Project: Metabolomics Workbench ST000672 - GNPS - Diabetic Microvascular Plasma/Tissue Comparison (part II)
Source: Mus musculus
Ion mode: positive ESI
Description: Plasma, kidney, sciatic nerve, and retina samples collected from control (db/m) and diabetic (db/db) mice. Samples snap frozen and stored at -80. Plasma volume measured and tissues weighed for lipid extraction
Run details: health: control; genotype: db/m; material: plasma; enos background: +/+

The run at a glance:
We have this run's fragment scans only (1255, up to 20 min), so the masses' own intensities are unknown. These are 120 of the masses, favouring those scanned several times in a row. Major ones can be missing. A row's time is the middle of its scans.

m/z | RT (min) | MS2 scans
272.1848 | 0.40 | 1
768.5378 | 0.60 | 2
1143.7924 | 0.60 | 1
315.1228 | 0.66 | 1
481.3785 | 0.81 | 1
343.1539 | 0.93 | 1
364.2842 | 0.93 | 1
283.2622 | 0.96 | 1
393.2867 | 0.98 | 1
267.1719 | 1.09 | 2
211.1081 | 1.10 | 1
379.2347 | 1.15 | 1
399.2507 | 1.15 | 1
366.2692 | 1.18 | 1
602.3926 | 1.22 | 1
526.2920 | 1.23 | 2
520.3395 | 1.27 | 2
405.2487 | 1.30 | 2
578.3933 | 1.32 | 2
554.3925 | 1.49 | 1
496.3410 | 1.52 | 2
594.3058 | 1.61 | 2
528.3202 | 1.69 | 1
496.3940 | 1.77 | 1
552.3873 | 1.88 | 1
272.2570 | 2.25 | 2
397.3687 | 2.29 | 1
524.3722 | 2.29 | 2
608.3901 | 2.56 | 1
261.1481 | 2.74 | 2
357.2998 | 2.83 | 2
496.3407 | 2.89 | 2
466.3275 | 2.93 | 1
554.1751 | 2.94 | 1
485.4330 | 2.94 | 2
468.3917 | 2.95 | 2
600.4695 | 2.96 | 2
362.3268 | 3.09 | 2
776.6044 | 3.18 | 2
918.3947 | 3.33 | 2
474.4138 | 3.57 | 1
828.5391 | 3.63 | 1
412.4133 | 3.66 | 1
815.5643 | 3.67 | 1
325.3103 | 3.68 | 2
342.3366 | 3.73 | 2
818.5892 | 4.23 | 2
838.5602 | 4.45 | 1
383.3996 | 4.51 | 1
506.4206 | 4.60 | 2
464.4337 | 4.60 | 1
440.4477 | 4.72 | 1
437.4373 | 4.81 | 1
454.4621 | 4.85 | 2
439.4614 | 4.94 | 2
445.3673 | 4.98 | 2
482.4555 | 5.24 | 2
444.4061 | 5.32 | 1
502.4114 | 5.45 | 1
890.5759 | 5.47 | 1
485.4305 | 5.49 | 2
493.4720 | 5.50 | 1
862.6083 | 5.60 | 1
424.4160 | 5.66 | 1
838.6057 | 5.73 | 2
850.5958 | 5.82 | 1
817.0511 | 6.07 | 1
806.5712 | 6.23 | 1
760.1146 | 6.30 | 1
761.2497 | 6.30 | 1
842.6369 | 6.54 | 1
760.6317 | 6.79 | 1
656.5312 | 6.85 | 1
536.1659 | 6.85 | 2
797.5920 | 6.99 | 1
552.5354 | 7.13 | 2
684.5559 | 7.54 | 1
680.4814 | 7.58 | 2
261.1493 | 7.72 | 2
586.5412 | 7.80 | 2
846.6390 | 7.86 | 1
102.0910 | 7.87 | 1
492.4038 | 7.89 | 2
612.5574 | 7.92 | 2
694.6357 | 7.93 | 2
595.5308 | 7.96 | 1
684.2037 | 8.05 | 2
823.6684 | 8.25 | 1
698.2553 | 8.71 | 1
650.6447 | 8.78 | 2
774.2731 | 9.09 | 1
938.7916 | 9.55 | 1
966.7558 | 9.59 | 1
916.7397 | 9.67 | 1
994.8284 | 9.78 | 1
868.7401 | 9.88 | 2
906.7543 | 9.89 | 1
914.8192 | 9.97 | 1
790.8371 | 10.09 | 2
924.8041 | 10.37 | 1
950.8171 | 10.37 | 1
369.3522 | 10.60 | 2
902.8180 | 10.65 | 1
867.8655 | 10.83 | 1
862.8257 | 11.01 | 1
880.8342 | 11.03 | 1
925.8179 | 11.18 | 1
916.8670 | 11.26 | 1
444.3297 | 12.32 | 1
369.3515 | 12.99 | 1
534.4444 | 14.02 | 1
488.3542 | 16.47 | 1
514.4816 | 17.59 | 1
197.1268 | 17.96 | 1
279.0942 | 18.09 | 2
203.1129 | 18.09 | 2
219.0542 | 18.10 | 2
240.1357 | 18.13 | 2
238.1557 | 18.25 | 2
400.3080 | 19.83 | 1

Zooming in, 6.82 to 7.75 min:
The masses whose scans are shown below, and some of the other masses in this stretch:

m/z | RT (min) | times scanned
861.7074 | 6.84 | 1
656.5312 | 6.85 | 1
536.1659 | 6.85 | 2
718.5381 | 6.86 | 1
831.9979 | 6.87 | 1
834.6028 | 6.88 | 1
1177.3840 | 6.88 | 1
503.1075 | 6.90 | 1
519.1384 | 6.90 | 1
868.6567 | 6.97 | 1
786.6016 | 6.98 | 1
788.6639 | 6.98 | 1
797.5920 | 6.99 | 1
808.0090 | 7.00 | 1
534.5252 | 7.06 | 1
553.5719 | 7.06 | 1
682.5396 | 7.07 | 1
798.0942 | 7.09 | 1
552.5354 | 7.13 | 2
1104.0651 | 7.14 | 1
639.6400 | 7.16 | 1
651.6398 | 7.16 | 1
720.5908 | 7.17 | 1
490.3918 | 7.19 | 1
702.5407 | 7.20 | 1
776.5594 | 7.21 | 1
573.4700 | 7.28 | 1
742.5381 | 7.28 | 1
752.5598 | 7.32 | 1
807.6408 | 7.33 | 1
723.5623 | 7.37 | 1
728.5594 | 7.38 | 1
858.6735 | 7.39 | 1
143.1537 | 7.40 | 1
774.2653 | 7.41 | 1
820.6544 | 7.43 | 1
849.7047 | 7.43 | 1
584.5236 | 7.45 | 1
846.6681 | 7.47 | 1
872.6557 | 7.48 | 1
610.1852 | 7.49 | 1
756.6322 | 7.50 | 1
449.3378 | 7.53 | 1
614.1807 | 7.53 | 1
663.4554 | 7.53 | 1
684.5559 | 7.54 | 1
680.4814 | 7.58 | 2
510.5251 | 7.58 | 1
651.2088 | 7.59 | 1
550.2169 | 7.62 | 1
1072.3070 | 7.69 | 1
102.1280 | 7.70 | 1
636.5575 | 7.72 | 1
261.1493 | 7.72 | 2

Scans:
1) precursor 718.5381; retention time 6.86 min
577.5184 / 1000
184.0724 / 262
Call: The ion is C39H77NO8P+. Confidence 1.00. Class: Glycerophospholipids.
Annotated peaks: 577.5184 C37H69O4+

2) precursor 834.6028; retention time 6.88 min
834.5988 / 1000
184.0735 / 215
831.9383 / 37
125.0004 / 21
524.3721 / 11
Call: Level 3: PC 40:6 | C48H84NO8P | [M+H]+.
Annotated peaks: 834.5988 precursor | 184.0735 C5H15NO4P+ | 125.0004 C2H6O4P+

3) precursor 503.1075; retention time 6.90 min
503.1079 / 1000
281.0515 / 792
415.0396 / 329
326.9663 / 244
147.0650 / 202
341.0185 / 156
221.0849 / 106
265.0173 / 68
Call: Reads as siloxane background ion. Confidence 0.95.

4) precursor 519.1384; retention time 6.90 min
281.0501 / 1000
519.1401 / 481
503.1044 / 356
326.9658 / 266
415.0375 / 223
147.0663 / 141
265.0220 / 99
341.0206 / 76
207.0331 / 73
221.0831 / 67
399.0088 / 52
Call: Reads as siloxane background ion. Confidence 0.95.

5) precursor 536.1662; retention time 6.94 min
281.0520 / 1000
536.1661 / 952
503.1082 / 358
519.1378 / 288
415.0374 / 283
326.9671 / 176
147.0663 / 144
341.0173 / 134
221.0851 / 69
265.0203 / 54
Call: Reads as siloxane background ion. Confidence 0.95.

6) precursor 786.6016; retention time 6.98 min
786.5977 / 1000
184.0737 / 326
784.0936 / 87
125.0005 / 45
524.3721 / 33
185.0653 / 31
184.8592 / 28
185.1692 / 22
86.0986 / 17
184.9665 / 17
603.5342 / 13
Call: PC 36:2, C44H84NO8P, [M+H]+; phosphatidylcholine by its class-specific fragments.
Annotated peaks: 786.5977 precursor | 603.5342 C39H71O4+ | 524.3721 C26H55NO7P+ | 184.0737 C5H15NO4P+ | 125.0005 C2H6O4P+

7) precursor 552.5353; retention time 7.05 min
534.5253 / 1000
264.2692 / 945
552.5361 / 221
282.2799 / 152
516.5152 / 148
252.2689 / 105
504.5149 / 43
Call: Cer 18:1;O2/17:0, C35H69NO3, [M+H]+; ceramide by its class-specific fragments. Double-bond positions are not determined.
Annotated peaks: 552.5361 precursor | 534.5253 C35H68NO2+ (H2O lost) | 516.5152 C35H66NO+ (2 H2O lost) | 504.5149 C34H66NO+ (CH4O2 lost) | 282.2799 C18H36NO+ | 264.2692 C18H34N+ | 252.2689 C17H34N+

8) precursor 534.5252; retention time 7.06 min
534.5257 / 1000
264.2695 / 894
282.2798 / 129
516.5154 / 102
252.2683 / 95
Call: Comes out with scan 7, and the two masses fit one molecule, C35H69NO3, as [M+H]+ there and [M+H-H2O]+ here. The ion is then C35H68NO2+.
Annotated peaks: 534.5257 precursor | 516.5154 C35H66NO+ (H2O lost) | 282.2798 C18H36NO+ | 264.2695 C18H34N+ | 252.2683 C17H34N+

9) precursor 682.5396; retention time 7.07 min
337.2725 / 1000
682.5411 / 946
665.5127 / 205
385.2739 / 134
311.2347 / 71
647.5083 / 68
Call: Fragments are those of a diacylglycerol. Mass fits DG 18:2_22:6, C43H68O5, as [M+NH4]+.
Annotated peaks: 682.5411 precursor | 665.5127 C43H69O5+ (NH3 lost) | 647.5083 C43H67O4+ (H2O + NH3 lost) | 385.2739 C25H37O3+

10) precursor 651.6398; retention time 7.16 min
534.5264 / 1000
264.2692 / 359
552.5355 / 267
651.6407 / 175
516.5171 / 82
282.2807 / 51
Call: Lipid Cer 41:2;O2 (C41H79NO3, [M+NH4]+); chains and positions are not fixed. Confidence 0.91.
Annotated peaks: 651.6407 precursor | 552.5355 C35H70NO3+ (C6H13N lost) | 534.5264 C35H68NO2+ | 282.2807 C18H36NO+ | 264.2692 C18H34N+

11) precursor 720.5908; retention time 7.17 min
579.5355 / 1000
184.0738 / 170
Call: Likely the lipid PC O-32:0 (C40H82NO7P, [M+H]+). This scan alone may not settle the call. Confidence 0.76.
Annotated peaks: 579.5355 C37H71O4+ | 184.0738 C5H15NO4P+

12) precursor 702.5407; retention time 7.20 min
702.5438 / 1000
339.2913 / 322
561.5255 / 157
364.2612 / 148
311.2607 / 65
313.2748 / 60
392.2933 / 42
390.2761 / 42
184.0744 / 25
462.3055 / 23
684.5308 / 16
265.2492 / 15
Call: The ion is C39H77NO7P+. Confidence 1.00. Class: Glycerophospholipids.
Annotated peaks: 702.5438 precursor | 684.5308 C39H75NO6P+ (H2O lost) | 561.5255 C37H69O3+ | 392.2933 C20H43NO4P+ | 390.2761 C20H41NO4P+ | 364.2612 C18H39NO4P+ | 339.2913 C21H39O3+ | 313.2748 C19H37O3+ | 311.2607 C19H35O3+ | 184.0744 C5H15NO4P+

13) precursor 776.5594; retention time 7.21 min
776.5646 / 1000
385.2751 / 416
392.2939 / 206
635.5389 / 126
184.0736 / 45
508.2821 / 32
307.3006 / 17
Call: The ion is C45H79NO7P+. Confidence 1.00. Class: Glycerophospholipids.
Annotated peaks: 776.5646 precursor | 508.2821 C27H43NO6P+ | 307.3006 C21H39O+ | 184.0736 C5H15NO4P+

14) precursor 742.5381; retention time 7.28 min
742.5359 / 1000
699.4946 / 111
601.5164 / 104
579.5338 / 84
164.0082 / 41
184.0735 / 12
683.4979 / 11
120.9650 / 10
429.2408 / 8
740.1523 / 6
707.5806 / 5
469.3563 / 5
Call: Ion formula probably C39H78NNaO8P+. Confidence 0.87. Class: Glycerophospholipids.
Annotated peaks: 742.5359 precursor | 699.4946 C37H73NaO8P+ (C2H5N lost) | 683.4979 C37H73NaO7P+ (C2H5NO lost) | 601.5164 C37H70NaO4+ | 429.2408 C20H39NaO6P+ | 164.0082 C2H8NNaO4P+

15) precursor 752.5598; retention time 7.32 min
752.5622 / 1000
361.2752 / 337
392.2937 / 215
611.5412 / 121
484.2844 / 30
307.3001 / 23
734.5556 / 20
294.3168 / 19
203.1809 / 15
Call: Lipid PE O-38:5 (C43H78NO7P, [M+H]+); chains and positions are not fixed. Confidence 0.99.
Annotated peaks: 752.5622 precursor | 734.5556 C43H77NO6P+ (H2O lost) | 611.5412 C41H71O3+ | 484.2844 C25H43NO6P+ | 361.2752 C23H37O3+ | 307.3001 C21H39O+ | 294.3168 C20H40N+ | 203.1809 C15H23+

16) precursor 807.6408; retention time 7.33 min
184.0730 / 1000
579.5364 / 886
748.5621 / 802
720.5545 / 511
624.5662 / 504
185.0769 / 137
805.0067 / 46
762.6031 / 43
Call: Ion formula probably C45H89N2NaO6P+. This scan alone may not settle the call. Confidence 0.72.
Annotated peaks: 748.5621 C42H80NNaO6P+ (C3H9N lost)

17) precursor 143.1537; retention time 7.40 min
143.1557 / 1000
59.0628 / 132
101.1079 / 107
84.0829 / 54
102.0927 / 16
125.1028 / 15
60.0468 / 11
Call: Likely formula C8H18N2 ([M+H]+, ion C8H19N2+).

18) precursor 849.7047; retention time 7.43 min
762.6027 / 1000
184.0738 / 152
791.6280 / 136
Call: The ion is C47H98N2O8P+. Confidence 0.96.
Annotated peaks: 791.6280 C43H88N2O8P+ (C4H10 lost) | 762.6027 C42H85NO8P+ (C5H13N lost) | 184.0738 C5H15NO4P+

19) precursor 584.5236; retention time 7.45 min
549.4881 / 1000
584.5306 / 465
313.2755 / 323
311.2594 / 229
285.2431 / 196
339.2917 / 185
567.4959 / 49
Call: Fragments are those of a diacylglycerol. Mass fits DG 32:1, C35H66O5, as [M+NH4]+. Only the total of carbons and double bonds is known.
Annotated peaks: 584.5306 precursor | 549.4881 C35H65O4+ (H2O + NH3 lost) | 339.2917 C21H39O3+ | 313.2755 C19H37O3+ | 311.2594 C19H35O3+ | 285.2431 C17H33O3+

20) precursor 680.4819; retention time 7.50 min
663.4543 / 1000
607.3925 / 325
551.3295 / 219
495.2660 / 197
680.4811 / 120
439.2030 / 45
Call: Likely Tris(2,4-di-tert-butylphenyl)phosphate, CC(C)(C)c1ccc(OP(=O)(Oc2ccc(C(C)(C)C)cc2C(C)(C)C)Oc2ccc(C(C)(C)C)cc2C(C)(C)C)c(C(C)(C)C)c1 or a close isomer (C42H63O4P, [M+NH4]+). Confidence 0.78. Class: Organic phosphoric acids and derivatives.
Ranked candidates for C42H63O4P [M+NH4]+: Tris(2,4-di-tert-butylphenyl)phosphate, CC(C)(C)c1ccc(OP(=O)(Oc2ccc(C(C)(C)C)cc2C(C)(C)C)Oc2ccc(C(C)(C)C)cc2C(C)(C)C)c(C(C)(C)C)c1, p=37% | tris(3,5-ditert-butylphenyl) phosphate, CC(C)(C)c1cc(OP(=O)(Oc2cc(C(C)(C)C)cc(C(C)(C)C)c2)Oc2cc(C(C)(C)C)cc(C(C)(C)C)c2)cc(C(C)(C)C)c1, p=4% | something else, p=59%
Annotated peaks: 680.4811 precursor | 663.4543 C42H64O4P+ (NH3 lost) | 607.3925 C38H56O4P+ (C4H11N lost) | 551.3295 C34H48O4P+ | 495.2660 C30H40O4P+ | 439.2030 C26H32O4P+

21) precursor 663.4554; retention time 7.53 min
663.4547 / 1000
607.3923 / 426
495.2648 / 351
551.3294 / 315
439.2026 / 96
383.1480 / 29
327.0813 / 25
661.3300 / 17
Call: Appears at about the same time as scan 20, and together they fit one molecule, C42H63O4P, as [M+NH4]+ there and [M+H]+ here. Likely Tris(2,4-di-tert-butylphenyl)phosphate, CC(C)(C)c1ccc(OP(=O)(Oc2ccc(C(C)(C)C)cc2C(C)(C)C)Oc2ccc(C(C)(C)C)cc2C(C)(C)C)c(C(C)(C)C)c1 (C42H63O4P, [M+H]+). Confidence 0.79. Class: Organic phosphoric acids and derivatives.
Ranked candidates for C42H63O4P [M+H]+: Tris(2,4-di-tert-butylphenyl)phosphate, CC(C)(C)c1ccc(OP(=O)(Oc2ccc(C(C)(C)C)cc2C(C)(C)C)Oc2ccc(C(C)(C)C)cc2C(C)(C)C)c(C(C)(C)C)c1, p=79% | tris(3,5-ditert-butylphenyl) phosphate, CC(C)(C)c1cc(OP(=O)(Oc2cc(C(C)(C)C)cc(C(C)(C)C)c2)Oc2cc(C(C)(C)C)cc(C(C)(C)C)c2)cc(C(C)(C)C)c1, p=4% | something else, p=17%
Annotated peaks: 663.4547 precursor | 607.3923 C38H56O4P+ (C4H8 lost) | 551.3294 C34H48O4P+ | 495.2648 C30H40O4P+ | 439.2026 C26H32O4P+

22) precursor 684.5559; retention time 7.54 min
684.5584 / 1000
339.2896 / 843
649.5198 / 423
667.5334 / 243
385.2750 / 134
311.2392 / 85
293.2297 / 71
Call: Lipid: DG 18:1_22:6 (C43H70O5, [M+NH4]+). Chain lengths come from the fragments; sn-positions and double-bond positions are open.
Annotated peaks: 684.5584 precursor | 667.5334 C43H71O5+ (NH3 lost) | 649.5198 C43H69O4+ (H2O + NH3 lost) | 385.2750 C25H37O3+ | 339.2896 C21H39O3+ | 311.2392 C22H31O+

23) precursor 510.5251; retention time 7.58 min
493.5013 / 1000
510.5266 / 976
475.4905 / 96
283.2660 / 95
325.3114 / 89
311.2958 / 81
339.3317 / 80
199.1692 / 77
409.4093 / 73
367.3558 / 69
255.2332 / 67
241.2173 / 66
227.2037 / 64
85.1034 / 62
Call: The ion is C33H68NO2+. Confidence 0.95.
Annotated peaks: 510.5266 precursor | 493.5013 C33H65O2+ (NH3 lost) | 475.4905 C33H63O+ (H2O + NH3 lost) | 367.3558 C24H47O2+ | 325.3114 C21H41O2+ | 311.2958 C20H39O2+ | 283.2660 C18H35O2+ | 255.2332 C16H31O2+ | 241.2173 C15H29O2+ | 199.1692 C12H23O2+

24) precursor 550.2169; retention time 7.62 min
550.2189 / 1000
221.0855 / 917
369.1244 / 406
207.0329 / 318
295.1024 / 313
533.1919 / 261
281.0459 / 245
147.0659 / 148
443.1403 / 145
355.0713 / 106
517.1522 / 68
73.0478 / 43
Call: Reads as siloxane background ion. Confidence 0.95.

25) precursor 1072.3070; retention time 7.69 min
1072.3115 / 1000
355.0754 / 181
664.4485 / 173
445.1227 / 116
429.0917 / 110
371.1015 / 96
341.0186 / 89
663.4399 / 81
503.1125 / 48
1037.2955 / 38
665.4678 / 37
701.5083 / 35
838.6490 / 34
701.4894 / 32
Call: Reads as siloxane background ion. This scan alone may not settle the call. Confidence 0.93.

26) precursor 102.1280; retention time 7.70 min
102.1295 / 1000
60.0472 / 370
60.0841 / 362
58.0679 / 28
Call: Ion formula probably C6H16N+.

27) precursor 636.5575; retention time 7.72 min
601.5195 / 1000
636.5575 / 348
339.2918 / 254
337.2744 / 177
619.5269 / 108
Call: Lipid: DG 18:1_18:2 (C39H70O5, [M+NH4]+). Double-bond positions are not determined.
Annotated peaks: 636.5575 precursor | 601.5195 C39H69O4+ (H2O + NH3 lost) | 339.2918 C21H39O3+ | 337.2744 C21H37O3+

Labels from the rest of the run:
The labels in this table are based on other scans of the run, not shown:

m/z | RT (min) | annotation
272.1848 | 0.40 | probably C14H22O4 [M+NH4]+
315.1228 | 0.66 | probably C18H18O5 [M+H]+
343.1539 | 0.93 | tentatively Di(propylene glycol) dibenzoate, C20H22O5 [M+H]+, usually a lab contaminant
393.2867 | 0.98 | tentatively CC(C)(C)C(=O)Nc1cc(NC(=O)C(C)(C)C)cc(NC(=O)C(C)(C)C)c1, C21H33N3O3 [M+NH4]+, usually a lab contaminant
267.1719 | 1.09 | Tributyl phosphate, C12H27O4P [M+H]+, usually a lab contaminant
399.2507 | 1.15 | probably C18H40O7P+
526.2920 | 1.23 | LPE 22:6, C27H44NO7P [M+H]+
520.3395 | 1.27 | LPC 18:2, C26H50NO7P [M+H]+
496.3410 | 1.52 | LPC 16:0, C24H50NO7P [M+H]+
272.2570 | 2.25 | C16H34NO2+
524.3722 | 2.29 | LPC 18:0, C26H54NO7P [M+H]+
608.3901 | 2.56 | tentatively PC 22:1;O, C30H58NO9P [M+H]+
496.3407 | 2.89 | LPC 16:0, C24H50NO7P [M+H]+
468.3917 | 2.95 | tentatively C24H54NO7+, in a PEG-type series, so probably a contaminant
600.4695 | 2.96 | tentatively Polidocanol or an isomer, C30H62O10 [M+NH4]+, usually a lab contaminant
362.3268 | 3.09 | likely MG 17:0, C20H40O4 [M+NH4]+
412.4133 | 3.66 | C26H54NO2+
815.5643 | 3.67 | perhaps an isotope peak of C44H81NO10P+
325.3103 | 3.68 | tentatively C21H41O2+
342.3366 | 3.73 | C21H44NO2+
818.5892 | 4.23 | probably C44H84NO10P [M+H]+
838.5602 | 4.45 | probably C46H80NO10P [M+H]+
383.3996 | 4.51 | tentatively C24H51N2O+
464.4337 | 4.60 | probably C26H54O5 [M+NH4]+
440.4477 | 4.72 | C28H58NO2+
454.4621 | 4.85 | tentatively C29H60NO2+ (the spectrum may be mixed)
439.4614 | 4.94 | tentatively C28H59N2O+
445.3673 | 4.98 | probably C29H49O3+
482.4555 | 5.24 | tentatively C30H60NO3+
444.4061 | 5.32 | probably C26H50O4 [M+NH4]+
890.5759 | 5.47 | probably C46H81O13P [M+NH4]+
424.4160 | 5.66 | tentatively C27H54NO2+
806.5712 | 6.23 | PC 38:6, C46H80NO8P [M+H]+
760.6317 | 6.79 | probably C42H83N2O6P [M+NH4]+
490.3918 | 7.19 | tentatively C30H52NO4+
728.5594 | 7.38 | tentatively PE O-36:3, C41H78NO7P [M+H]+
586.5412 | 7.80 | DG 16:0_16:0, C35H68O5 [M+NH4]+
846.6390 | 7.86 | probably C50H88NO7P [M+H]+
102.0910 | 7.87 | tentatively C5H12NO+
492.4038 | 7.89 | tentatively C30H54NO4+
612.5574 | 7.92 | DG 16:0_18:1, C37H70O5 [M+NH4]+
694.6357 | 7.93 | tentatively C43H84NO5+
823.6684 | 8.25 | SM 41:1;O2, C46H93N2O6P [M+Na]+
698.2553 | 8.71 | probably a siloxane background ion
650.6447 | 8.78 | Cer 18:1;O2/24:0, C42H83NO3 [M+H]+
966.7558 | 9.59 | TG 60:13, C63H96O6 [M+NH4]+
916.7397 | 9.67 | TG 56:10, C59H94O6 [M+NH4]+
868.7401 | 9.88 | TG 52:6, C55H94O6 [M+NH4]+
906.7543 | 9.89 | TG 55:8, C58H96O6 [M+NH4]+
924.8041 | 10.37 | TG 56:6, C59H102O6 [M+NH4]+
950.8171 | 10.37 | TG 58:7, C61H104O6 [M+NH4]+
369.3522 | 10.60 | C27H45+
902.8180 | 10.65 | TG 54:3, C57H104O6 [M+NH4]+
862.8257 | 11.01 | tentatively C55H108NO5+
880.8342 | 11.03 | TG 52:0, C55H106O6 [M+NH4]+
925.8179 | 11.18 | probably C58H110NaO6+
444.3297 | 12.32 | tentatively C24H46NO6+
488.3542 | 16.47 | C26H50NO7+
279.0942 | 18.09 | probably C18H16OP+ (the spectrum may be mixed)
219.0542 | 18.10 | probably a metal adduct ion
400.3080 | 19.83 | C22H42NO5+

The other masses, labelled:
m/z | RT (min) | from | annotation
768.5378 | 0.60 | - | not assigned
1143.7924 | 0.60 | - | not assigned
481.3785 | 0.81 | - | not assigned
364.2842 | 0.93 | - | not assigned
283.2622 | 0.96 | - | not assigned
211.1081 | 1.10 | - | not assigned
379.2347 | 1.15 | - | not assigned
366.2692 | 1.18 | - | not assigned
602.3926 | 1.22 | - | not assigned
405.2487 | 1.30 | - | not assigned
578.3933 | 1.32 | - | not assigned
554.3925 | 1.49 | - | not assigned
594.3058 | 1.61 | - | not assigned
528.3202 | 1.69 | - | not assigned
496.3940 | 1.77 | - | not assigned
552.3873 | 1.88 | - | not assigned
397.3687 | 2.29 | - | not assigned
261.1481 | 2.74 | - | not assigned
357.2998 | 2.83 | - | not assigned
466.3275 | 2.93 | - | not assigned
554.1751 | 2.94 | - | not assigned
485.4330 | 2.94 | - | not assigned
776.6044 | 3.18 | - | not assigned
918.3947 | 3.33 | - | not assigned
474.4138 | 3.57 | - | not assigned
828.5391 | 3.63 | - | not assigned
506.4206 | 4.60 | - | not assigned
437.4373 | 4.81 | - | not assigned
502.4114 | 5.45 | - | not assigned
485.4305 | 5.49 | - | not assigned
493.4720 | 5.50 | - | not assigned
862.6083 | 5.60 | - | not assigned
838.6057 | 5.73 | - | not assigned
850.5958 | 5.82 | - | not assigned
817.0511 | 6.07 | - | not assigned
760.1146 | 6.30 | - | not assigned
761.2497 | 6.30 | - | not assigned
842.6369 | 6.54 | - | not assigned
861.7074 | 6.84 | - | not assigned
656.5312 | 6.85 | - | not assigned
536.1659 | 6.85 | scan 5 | probably a siloxane background ion
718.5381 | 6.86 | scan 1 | C39H77NO8P+
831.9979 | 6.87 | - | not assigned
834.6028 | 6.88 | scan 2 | PC 40:6, C48H84NO8P [M+H]+
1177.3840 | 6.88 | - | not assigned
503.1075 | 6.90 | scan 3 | probably a siloxane background ion
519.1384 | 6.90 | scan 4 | probably a siloxane background ion
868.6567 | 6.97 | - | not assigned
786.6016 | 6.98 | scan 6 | PC 36:2, C44H84NO8P [M+H]+
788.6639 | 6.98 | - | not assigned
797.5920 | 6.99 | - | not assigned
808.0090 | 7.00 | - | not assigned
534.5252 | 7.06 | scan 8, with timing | probably [M+H-H2O]+ of the molecule that gives 552.5354 (Cer 18:1;O2/17:0)
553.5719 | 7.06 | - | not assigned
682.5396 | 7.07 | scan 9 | DG 18:2_22:6, C43H68O5 [M+NH4]+
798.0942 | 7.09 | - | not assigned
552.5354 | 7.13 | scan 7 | Cer 18:1;O2/17:0, C35H69NO3 [M+H]+
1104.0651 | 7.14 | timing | probably [2M+H]+ of the molecule that gives 552.5354 (Cer 18:1;O2/17:0)
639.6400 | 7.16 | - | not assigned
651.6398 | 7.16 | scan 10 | Cer 41:2;O2, C41H79NO3 [M+NH4]+
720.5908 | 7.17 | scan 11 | likely PC O-32:0, C40H82NO7P [M+H]+
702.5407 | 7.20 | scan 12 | C39H77NO7P+
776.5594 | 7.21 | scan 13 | C45H79NO7P+
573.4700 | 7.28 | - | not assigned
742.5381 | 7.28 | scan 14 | tentatively C39H78NNaO8P+
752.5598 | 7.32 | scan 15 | PE O-38:5, C43H78NO7P [M+H]+
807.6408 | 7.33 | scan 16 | tentatively C45H89N2NaO6P+
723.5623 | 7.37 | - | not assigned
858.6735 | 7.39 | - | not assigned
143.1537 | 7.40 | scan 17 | probably C8H18N2 [M+H]+
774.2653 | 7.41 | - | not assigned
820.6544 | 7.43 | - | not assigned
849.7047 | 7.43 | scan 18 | C47H98N2O8P+
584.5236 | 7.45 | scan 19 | DG 32:1, C35H66O5 [M+NH4]+
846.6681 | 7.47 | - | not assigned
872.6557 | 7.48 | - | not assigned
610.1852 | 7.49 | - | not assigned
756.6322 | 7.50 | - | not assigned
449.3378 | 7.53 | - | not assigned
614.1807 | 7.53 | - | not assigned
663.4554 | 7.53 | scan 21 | likely Tris(2,4-di-tert-butylphenyl)phosphate, C42H63O4P [M+H]+, usually a lab contaminant
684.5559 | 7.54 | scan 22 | DG 18:1_22:6, C43H70O5 [M+NH4]+
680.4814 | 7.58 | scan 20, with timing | probably [M+NH4]+ of the molecule that gives 663.4554 (likely Tris(2,4-di-tert-butylphenyl)phosphate), usually a lab contaminant
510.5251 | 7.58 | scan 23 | C33H68NO2+
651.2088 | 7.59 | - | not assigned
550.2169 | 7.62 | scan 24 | probably a siloxane background ion
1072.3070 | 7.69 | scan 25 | probably a siloxane background ion
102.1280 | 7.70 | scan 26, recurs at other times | tentatively C6H16N+ (perhaps background, or a peak's tail)
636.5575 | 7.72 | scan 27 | DG 18:1_18:2, C39H70O5 [M+NH4]+
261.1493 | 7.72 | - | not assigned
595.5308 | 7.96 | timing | probably [M+H]+ of the molecule that gives 612.5574 (DG 16:0_18:1)
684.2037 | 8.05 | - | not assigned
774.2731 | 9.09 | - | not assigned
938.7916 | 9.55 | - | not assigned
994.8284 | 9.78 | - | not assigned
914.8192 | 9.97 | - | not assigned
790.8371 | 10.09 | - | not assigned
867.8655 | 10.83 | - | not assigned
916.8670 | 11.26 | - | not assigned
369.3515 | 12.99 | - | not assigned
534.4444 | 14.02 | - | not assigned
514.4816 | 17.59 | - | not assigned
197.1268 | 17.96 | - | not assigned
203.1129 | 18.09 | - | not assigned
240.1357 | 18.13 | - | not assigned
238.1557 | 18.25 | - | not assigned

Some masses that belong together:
- At 7.13 min, 3 masses probably come from one molecule, Cer 18:1;O2/17:0 (C35H69NO3): 552.5354 [M+H]+, 534.5252 [M+H-H2O]+ and 1104.0651 [2M+H]+.
- At 7.53 min, 2 masses probably come from one molecule, likely Tris(2,4-di-tert-butylphenyl)phosphate (C42H63O4P), usually a lab contaminant: 663.4554 [M+H]+ and 680.4814 [M+NH4]+.
- At 7.92 min, 2 masses probably come from one molecule, DG 16:0_18:1 (C37H70O5): 612.5574 [M+NH4]+ and 595.5308 [M+H]+.